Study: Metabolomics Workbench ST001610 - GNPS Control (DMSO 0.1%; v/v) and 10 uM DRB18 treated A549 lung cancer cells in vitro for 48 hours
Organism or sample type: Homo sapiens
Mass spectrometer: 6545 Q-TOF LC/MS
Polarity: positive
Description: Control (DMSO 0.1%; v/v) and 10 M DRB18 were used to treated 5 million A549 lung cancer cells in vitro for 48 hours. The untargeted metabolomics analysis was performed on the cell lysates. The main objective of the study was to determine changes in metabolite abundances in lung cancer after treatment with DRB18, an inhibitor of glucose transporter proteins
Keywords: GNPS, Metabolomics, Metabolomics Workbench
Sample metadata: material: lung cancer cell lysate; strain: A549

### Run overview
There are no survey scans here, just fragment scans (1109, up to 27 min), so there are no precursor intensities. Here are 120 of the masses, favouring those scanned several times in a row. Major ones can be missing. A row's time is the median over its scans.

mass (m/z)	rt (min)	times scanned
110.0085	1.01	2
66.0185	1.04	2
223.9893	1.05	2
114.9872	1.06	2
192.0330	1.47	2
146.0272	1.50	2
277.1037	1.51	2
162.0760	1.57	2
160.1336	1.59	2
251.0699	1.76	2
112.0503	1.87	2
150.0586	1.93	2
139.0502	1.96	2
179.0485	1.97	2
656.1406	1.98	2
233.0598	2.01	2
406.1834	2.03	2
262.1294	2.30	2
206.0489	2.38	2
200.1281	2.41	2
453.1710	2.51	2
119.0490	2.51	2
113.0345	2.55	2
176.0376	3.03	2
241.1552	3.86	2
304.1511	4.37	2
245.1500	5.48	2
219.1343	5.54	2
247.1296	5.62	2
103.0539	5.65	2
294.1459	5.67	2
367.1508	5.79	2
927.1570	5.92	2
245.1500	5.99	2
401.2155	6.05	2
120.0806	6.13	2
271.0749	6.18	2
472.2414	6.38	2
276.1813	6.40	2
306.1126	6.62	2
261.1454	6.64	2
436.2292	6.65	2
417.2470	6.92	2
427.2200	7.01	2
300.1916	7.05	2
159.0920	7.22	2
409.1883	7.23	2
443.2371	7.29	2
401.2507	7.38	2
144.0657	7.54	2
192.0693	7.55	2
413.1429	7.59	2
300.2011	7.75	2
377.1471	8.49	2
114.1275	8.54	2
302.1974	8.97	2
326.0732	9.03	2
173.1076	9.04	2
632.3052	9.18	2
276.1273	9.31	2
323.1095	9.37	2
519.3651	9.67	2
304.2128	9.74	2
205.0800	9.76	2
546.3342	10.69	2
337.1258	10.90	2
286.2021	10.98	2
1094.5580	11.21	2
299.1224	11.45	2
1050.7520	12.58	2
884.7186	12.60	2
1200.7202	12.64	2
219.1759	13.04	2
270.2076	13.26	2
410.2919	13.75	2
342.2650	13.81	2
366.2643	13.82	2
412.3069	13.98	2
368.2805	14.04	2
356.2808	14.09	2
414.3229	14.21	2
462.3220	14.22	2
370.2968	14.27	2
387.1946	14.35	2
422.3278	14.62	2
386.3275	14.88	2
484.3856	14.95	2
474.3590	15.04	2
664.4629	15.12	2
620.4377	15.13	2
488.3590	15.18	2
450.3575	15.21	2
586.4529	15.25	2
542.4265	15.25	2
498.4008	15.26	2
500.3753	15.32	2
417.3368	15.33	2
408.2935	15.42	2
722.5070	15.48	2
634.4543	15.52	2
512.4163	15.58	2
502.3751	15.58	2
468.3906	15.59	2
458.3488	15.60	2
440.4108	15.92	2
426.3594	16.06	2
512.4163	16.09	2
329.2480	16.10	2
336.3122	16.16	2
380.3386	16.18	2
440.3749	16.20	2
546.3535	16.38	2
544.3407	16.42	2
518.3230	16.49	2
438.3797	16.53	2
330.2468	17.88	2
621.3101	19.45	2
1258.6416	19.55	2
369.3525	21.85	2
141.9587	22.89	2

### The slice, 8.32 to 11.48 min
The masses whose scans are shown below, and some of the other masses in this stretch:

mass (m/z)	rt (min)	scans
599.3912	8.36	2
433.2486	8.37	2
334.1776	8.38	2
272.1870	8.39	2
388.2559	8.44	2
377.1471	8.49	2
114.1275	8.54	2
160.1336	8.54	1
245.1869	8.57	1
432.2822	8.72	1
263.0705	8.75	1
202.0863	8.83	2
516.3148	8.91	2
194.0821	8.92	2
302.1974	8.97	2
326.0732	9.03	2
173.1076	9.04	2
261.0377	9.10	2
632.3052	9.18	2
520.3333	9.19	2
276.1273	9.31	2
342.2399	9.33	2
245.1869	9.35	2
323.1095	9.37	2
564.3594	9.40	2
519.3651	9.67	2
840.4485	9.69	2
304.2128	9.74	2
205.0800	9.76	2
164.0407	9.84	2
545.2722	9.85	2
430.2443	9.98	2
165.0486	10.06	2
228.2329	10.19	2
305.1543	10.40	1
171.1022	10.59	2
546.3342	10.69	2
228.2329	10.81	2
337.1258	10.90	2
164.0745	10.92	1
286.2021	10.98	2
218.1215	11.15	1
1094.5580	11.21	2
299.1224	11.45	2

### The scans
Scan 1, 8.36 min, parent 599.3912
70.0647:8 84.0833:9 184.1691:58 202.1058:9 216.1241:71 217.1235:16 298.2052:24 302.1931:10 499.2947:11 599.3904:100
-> Low-mass fragments fit 70.0647 C4H8N+. No formula scored well. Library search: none.

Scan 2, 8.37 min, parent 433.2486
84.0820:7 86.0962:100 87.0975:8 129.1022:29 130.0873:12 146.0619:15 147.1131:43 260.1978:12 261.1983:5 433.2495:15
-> Fragments: 147.1131 C6H15N2O2+, 129.1022 C6H13N2O+, 86.0962 C5H12N+. Ion C19H37N4O5S+, likely [M+H]+ of C19H36N4O5S; structure open.

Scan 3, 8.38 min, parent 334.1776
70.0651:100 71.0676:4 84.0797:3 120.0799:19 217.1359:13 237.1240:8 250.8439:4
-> Assigned ions: 237.1240 C12H17N2O3+, 120.0799 C8H10N+, 70.0651 C4H8N+. [M+H]+ of C17H23N3O4; a weak lead is Pro-Phe-Ala, CC(NC(=O)C(Cc1ccccc1)NC(=O)C1CCCN1)C(=O)O or something close to it.

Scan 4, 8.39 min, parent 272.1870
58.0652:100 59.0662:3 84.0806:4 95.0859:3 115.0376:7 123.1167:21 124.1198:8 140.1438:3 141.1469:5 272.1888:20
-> Ion C14H26NO4+, likely [M+H]+ of C14H25NO4; structure open. Class: Fatty Acyls.
Structure candidates for C14H25NO4 [M+H]+, most likely first: COC(=O)CCC(=O)OC1CC(C)(C)NC(C)(C)C1 25%; CC1(C)CC(OC(=O)CCCC(=O)O)CC(C)(C)N1 23%; CC(CC(=O)OC1CC(C)(C)NC(C)(C)C1)C(=O)O 4%; not listed 48%

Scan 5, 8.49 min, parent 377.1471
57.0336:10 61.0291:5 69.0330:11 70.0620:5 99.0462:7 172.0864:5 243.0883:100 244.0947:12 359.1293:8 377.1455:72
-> Fragments: 243.0883 C12H11N4O2+, 69.0330 C4H5O+, 61.0291 C2H5O2+, 57.0336 C3H5O+. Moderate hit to Riboflavin, Cc1cc2nc3c(=O)[nH]c(=O)nc-3n(CC(O)C(O)C(O)CO)c2cc1C; C17H20N4O6 as [M+H]+. The formula is firmer than the structure.

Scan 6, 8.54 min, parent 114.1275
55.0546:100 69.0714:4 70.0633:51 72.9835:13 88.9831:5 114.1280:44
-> Ion formula C7H16N+; adduct and structure open. May be an in-source fragment.

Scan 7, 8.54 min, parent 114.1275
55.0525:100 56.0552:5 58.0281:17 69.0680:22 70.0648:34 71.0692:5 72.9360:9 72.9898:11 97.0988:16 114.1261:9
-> Losses from the precursor: C3H9N to 55.0525. Ion formula C7H16N+; adduct and structure open. May be an in-source fragment. Much of the strong signal is not assigned to this ion.

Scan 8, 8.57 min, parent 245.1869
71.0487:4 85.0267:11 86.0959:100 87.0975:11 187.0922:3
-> Low-mass fragments fit 86.0959 C5H12N+. Possible markers: 86.0959 (leucine or isoleucine immonium). Ranked ion formulas (unconfirmed): C12H25N2O3+, score 0.39. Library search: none.

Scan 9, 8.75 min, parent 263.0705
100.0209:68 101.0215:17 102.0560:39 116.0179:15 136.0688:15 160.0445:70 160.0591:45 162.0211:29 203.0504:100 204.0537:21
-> No formula scored well. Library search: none.

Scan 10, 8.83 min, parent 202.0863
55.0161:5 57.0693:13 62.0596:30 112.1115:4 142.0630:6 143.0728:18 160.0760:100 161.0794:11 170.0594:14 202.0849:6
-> Fragments: 170.0594 C11H8NO+, 160.0760 C10H10NO+. Ion formula probably C12H12NO2+.

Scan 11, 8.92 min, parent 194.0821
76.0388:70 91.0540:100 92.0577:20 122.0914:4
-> [M+H]+ of C10H11NO3: Phenylacetylglycine, O=C(O)CNC(=O)Cc1ccccc1. Class: Carboxylic acids and derivatives.
Structure candidates for C10H11NO3 [M+H]+, most likely first: Phenylacetylglycine, O=C(O)CNC(=O)Cc1ccccc1 92%; not listed 8%

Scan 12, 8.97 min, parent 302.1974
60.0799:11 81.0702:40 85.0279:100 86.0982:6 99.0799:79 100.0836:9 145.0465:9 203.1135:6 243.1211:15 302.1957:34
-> Fragments are those of a acylcarnitine. Mass fits CAR 8:1;O, C15H27NO5, as [M+H]+.

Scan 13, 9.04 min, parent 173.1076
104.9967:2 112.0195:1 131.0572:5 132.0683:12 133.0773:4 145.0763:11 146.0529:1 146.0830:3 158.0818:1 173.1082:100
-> Ion formula C11H13N2+; adduct and structure open.

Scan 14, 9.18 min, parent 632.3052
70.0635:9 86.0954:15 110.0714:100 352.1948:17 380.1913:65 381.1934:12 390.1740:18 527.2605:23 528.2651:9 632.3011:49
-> Fragments: 527.2605 C26H35N6O6+, 110.0714 C5H8N3+. Ion C29H42N7O9+, likely [M+H]+ of C29H41N7O9; structure open.

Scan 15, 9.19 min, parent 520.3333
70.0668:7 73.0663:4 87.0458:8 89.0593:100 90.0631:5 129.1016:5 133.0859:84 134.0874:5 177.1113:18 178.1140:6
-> Low-mass fragments fit 133.0859 C6H13O3+, 89.0593 C4H9O2+. Possible markers: 133.0859 (polyethylene glycol unit), 89.0593 (polyethylene glycol unit). No formula scored well. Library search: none.

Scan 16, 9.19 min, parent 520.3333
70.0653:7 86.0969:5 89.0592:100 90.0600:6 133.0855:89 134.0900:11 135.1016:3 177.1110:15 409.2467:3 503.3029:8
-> Ion formula C22H50NO12+; adduct and structure open. Class: Organooxygen compounds.

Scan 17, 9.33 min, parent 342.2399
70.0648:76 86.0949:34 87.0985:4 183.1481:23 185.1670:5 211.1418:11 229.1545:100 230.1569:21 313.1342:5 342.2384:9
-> C17H31N3O4, seen as [M+H]+. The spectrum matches diprotin A, CCC(C)C(N)C(=O)N1CCCC1C(=O)NC(C(=O)O)C(C)CC (MSI level 2). Isomers are not excluded.

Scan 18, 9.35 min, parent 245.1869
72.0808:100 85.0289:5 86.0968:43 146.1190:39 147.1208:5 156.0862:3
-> Ion C12H25N2O3+, likely [M+H]+ of C12H24N2O3; structure open.

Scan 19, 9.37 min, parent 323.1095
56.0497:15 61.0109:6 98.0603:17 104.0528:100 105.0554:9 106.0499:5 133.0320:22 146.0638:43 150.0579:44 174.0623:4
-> Likely CSCCC(NC(=O)C(CCSC)NC(C)=O)C(=O)O or a close isomer (C12H22N2O4S2, [M+H]+). Class: Carboxylic acids and derivatives.

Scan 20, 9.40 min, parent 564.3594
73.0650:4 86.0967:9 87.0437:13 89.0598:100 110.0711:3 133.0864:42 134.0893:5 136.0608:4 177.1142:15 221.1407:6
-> Ion formula C24H54NO13+; adduct and structure open.

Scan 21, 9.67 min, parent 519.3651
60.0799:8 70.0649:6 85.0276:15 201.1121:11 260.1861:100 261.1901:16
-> The ion at 260.1861 would be the monomer if this is a proton-bound dimer. Low-mass fragments fit 85.0276 C4H5O2+, 70.0649 C4H8N+, 60.0799 C3H10N+. Possible markers: 85.0276 (the acylcarnitine marker). No formula scored well. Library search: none.

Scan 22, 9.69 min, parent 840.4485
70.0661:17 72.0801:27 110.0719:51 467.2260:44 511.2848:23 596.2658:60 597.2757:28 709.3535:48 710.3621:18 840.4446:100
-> Ion formula probably C37H62N9O13+.

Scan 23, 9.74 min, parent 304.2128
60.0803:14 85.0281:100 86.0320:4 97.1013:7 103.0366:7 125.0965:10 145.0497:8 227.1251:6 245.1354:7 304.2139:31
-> acylcarnitine; CAR 8:0;O; C15H29NO5; [M+H]+.

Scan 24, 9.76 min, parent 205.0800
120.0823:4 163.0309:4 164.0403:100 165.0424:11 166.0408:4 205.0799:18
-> Ion C11H13N2S+, likely [M+H]+ of C11H12N2S; structure open. A better scan would help confirm this.

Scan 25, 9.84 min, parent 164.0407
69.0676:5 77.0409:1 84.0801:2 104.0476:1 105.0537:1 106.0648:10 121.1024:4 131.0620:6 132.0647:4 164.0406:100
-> No formula scored well. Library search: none.

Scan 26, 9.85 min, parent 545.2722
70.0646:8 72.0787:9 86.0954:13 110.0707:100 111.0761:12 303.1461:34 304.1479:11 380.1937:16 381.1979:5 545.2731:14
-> Ion C26H37N6O7+, likely [M+H]+ of C26H36N6O7; structure open.

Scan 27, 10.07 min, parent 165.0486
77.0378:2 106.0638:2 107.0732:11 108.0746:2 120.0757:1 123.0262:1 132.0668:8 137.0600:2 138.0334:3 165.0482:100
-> Ion formula probably C8H9N2S+. This spectrum alone may not be enough to confirm it.

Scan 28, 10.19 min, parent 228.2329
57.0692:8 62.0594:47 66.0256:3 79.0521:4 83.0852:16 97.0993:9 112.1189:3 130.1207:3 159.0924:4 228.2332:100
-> Ion C14H30NO+, likely [M+H]+ of C14H29NO; structure open. A better scan would help confirm this.
Structure candidates for C14H29NO [M+H]+, most likely first: 2-(cyclododecylamino)ethanol, OCCNC1CCCCCCCCCCC1 38%; 2-(dodec-1-enylamino)ethanol, CCCCCCCCCCC=CNCCO 7%; not listed 55%

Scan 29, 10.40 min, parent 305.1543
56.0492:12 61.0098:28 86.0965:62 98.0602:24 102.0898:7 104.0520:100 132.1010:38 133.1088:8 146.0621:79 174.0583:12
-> [M+H]+ of C13H24N2O4S; a weak lead is N-acetyl-methionyl-leucine, CSCCC(NC(C)=O)C(=O)NC(CC(C)C)C(=O)O or something close to it.
Structure candidates for C13H24N2O4S [M+H]+, most likely first: N-acetyl-methionyl-leucine, CSCCC(NC(C)=O)C(=O)NC(CC(C)C)C(=O)O 42%; N-acetyl-methionyl-isoleucine, CCC(C)C(NC(=O)C(CCSC)NC(C)=O)C(=O)O 10%; not listed 48%

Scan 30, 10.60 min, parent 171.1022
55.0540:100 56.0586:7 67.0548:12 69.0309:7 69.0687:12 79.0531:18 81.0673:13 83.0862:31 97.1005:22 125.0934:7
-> Ion formula C9H15O3+; adduct and structure open.

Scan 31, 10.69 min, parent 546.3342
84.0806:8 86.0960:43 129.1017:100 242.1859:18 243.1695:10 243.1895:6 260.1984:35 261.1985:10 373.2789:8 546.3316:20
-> Low-mass fragments fit 86.0960 C5H12N+, 84.0806 C5H10N+. Possible markers: 86.0960 (leucine or isoleucine immonium). No formula scored well. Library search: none.

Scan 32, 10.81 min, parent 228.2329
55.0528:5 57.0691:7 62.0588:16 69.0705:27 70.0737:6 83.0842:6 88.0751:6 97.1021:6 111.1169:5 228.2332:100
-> Ion formula probably C14H30NO+. This spectrum alone may not be enough to confirm it.

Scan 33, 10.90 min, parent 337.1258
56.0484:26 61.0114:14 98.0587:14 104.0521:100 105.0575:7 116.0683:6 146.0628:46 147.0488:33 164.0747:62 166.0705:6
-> Fragments: 164.0747 C6H14NO2S+, 146.0628 C6H12NOS+, 104.0521 C4H10NS+. Ion C13H25N2O4S2+, likely [M+H]+ of C13H24N2O4S2; structure open.
Structure candidates for C13H24N2O4S2 [M+H]+, most likely first: COC(=O)C(CCSC)NC(=O)C(CCSC)NC(C)=O (in silico) 20%; not listed 80%

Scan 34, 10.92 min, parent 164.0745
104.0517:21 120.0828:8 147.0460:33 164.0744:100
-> Losses from the precursor: C2H4O2 to 104.0517. Ion formula probably C6H14NO2S+.

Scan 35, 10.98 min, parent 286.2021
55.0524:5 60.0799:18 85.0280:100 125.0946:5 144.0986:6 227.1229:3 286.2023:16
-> Ion formula probably C15H28NO4+. This spectrum alone may not be enough to confirm it.

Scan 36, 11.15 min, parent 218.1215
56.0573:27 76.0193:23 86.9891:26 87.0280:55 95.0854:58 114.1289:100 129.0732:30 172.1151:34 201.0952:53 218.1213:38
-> Losses from the precursor: NH3 to 201.0952, CH2O2 to 172.1151. Ion formula probably C10H20NO2S+. This spectrum alone may not be enough to confirm it.

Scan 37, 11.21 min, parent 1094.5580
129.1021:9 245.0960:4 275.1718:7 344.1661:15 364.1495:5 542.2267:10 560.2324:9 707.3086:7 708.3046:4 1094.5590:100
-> No formula scored well. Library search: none.

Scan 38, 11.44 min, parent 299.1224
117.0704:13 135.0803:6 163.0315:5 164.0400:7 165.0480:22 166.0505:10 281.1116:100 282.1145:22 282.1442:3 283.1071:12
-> Losses from the precursor: H2O to 281.1116. Fragments: 281.1116 C17H17N2S+, 165.0480 C8H9N2S+, 117.0704 C9H9+. [M+H]+ of C17H18N2OS; best candidate, uncertain: Cc1ccc2nc(SCC(C)(O)c3ccccc3)[nH]c2c1.
Structure candidates for C17H18N2OS [M+H]+, most likely first: Cc1ccc2nc(SCC(C)(O)c3ccccc3)[nH]c2c1 60%; not listed 40%

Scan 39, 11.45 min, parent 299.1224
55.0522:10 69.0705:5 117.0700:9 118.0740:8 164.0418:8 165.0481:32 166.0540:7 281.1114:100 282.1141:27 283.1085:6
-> Losses from the precursor: H2O to 281.1114. Low-mass fragments fit 117.0700 C9H9+. Ranked ion formulas (unconfirmed): C17H19N2OS+, score 0.62. Top candidate: [M+H]+ of C17H18N2OS. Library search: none.

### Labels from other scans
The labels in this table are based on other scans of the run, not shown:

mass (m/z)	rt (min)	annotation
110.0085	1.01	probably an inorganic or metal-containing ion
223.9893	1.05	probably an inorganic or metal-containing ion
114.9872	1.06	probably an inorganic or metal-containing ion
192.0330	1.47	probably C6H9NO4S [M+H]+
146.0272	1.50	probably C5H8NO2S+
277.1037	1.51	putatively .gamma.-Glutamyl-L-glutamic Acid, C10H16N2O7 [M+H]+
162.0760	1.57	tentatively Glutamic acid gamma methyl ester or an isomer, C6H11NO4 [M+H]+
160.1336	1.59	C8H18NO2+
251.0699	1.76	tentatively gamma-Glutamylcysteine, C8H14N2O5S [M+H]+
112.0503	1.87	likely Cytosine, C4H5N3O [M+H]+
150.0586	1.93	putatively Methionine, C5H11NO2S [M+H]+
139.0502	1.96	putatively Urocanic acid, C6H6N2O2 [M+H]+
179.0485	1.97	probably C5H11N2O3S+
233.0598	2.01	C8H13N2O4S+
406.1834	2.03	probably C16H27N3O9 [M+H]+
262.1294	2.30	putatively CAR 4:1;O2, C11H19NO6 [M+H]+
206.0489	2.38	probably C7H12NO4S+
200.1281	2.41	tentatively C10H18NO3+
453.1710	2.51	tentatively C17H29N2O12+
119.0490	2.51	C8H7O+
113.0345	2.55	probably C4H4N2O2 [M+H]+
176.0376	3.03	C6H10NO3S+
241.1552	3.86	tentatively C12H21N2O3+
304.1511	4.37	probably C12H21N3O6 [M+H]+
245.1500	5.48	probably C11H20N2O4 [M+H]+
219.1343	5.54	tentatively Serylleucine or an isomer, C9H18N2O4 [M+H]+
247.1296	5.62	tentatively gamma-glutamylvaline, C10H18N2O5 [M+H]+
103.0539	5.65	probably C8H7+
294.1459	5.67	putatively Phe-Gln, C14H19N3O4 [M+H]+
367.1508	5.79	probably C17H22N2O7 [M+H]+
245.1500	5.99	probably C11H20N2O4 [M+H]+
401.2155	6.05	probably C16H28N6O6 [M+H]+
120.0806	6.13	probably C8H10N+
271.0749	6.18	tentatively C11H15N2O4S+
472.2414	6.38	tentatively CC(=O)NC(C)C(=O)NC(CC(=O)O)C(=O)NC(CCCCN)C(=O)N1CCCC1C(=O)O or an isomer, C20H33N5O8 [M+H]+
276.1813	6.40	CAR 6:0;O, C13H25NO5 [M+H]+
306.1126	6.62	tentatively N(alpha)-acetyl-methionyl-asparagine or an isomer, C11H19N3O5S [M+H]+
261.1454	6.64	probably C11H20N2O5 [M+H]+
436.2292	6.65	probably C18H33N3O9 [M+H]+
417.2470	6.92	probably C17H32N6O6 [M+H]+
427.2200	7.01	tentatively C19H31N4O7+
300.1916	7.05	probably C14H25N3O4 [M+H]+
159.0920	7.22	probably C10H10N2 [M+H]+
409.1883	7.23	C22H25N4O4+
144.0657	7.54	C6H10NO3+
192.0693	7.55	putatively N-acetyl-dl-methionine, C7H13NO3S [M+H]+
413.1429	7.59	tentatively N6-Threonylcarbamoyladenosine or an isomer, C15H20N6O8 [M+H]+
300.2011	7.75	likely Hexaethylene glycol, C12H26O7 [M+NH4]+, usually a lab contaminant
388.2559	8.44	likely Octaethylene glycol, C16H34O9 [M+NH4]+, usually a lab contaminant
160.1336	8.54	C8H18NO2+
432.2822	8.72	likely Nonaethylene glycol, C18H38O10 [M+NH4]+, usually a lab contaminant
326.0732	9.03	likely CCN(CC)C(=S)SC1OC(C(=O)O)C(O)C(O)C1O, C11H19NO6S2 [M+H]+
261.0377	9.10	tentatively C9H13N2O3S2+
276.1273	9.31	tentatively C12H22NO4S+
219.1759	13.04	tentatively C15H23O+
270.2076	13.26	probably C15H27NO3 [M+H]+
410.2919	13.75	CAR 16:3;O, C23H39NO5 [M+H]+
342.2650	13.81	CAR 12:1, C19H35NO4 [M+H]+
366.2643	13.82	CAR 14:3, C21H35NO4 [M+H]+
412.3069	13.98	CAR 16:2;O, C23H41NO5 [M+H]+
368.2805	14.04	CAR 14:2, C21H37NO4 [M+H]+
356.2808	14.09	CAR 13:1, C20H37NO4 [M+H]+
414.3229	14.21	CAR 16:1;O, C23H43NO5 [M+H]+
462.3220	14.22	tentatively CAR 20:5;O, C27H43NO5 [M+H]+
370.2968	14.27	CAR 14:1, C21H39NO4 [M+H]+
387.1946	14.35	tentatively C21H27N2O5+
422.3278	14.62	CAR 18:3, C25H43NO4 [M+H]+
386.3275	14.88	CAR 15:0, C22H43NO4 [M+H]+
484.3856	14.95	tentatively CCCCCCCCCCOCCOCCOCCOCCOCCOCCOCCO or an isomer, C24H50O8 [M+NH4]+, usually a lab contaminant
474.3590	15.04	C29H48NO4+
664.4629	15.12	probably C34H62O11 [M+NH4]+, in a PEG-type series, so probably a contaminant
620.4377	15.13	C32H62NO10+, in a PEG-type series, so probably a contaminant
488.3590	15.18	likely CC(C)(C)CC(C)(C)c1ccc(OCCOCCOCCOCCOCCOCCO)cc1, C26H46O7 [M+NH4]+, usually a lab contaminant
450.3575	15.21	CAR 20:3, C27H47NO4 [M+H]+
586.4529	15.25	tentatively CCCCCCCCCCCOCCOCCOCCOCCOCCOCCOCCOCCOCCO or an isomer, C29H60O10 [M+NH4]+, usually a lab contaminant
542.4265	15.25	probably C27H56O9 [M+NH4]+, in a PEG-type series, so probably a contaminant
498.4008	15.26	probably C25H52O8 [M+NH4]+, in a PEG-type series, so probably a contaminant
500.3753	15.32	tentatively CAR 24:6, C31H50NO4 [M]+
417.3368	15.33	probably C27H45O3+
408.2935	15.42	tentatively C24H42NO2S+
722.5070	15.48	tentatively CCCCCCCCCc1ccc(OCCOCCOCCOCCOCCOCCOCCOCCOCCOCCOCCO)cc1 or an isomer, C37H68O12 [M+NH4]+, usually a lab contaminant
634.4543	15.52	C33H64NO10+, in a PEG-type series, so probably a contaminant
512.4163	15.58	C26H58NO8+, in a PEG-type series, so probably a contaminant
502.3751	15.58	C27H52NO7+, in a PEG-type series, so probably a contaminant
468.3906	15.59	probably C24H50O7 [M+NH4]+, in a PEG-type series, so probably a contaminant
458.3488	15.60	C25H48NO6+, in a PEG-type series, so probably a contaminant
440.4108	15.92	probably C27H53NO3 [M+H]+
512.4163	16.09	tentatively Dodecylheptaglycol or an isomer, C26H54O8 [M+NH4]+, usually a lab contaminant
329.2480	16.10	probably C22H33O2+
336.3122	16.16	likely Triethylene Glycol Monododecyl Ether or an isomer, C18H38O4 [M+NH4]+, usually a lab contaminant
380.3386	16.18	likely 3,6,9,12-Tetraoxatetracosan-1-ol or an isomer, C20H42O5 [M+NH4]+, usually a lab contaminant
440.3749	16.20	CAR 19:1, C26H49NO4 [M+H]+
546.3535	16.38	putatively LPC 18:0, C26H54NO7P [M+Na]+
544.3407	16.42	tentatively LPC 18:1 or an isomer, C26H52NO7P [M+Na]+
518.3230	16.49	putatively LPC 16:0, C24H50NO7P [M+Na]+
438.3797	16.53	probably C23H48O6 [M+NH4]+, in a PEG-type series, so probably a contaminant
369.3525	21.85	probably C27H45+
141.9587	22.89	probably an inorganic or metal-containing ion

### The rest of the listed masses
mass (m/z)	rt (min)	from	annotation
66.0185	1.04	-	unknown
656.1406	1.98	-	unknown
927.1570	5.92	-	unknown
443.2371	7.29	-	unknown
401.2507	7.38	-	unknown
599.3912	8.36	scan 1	unknown
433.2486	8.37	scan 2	probably C19H36N4O5S [M+H]+
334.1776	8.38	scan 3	tentatively Pro-Phe-Ala or an isomer, C17H23N3O4 [M+H]+
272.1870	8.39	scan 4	probably C14H25NO4 [M+H]+
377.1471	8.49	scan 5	tentatively Riboflavin or an isomer, C17H20N4O6 [M+H]+
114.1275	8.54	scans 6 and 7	probably C7H16N+
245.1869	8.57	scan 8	unknown
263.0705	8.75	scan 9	unknown
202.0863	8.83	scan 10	tentatively C12H12NO2+
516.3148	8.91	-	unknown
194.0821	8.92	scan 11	Phenylacetylglycine, C10H11NO3 [M+H]+
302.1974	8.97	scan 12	CAR 8:1;O, C15H27NO5 [M+H]+
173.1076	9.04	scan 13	C11H13N2+
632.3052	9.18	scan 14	probably C29H41N7O9 [M+H]+
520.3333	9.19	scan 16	C22H50NO12+
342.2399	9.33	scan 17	putatively diprotin A or an isomer, C17H31N3O4 [M+H]+
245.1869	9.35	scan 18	probably C12H24N2O3 [M+H]+
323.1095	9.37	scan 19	likely CSCCC(NC(=O)C(CCSC)NC(C)=O)C(=O)O or an isomer, C12H22N2O4S2 [M+H]+
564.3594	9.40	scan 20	C24H54NO13+
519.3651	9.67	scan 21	unknown
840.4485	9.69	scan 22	tentatively C37H62N9O13+
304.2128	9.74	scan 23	CAR 8:0;O, C15H29NO5 [M+H]+
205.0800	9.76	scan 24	probably C11H12N2S [M+H]+
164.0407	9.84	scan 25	unknown
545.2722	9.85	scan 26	probably C26H36N6O7 [M+H]+
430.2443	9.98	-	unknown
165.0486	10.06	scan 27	tentatively C8H9N2S+
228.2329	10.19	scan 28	probably C14H29NO [M+H]+
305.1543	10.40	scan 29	tentatively N-acetyl-methionyl-leucine or an isomer, C13H24N2O4S [M+H]+
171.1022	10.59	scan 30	C9H15O3+
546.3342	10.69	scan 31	unknown
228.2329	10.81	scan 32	tentatively C14H30NO+
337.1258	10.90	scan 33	probably C13H24N2O4S2 [M+H]+
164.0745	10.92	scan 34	tentatively C6H14NO2S+
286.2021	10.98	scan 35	tentatively C15H28NO4+
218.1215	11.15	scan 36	tentatively C10H20NO2S+
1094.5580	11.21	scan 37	unknown
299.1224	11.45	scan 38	tentatively Cc1ccc2nc(SCC(C)(O)c3ccccc3)[nH]c2c1, C17H18N2OS [M+H]+
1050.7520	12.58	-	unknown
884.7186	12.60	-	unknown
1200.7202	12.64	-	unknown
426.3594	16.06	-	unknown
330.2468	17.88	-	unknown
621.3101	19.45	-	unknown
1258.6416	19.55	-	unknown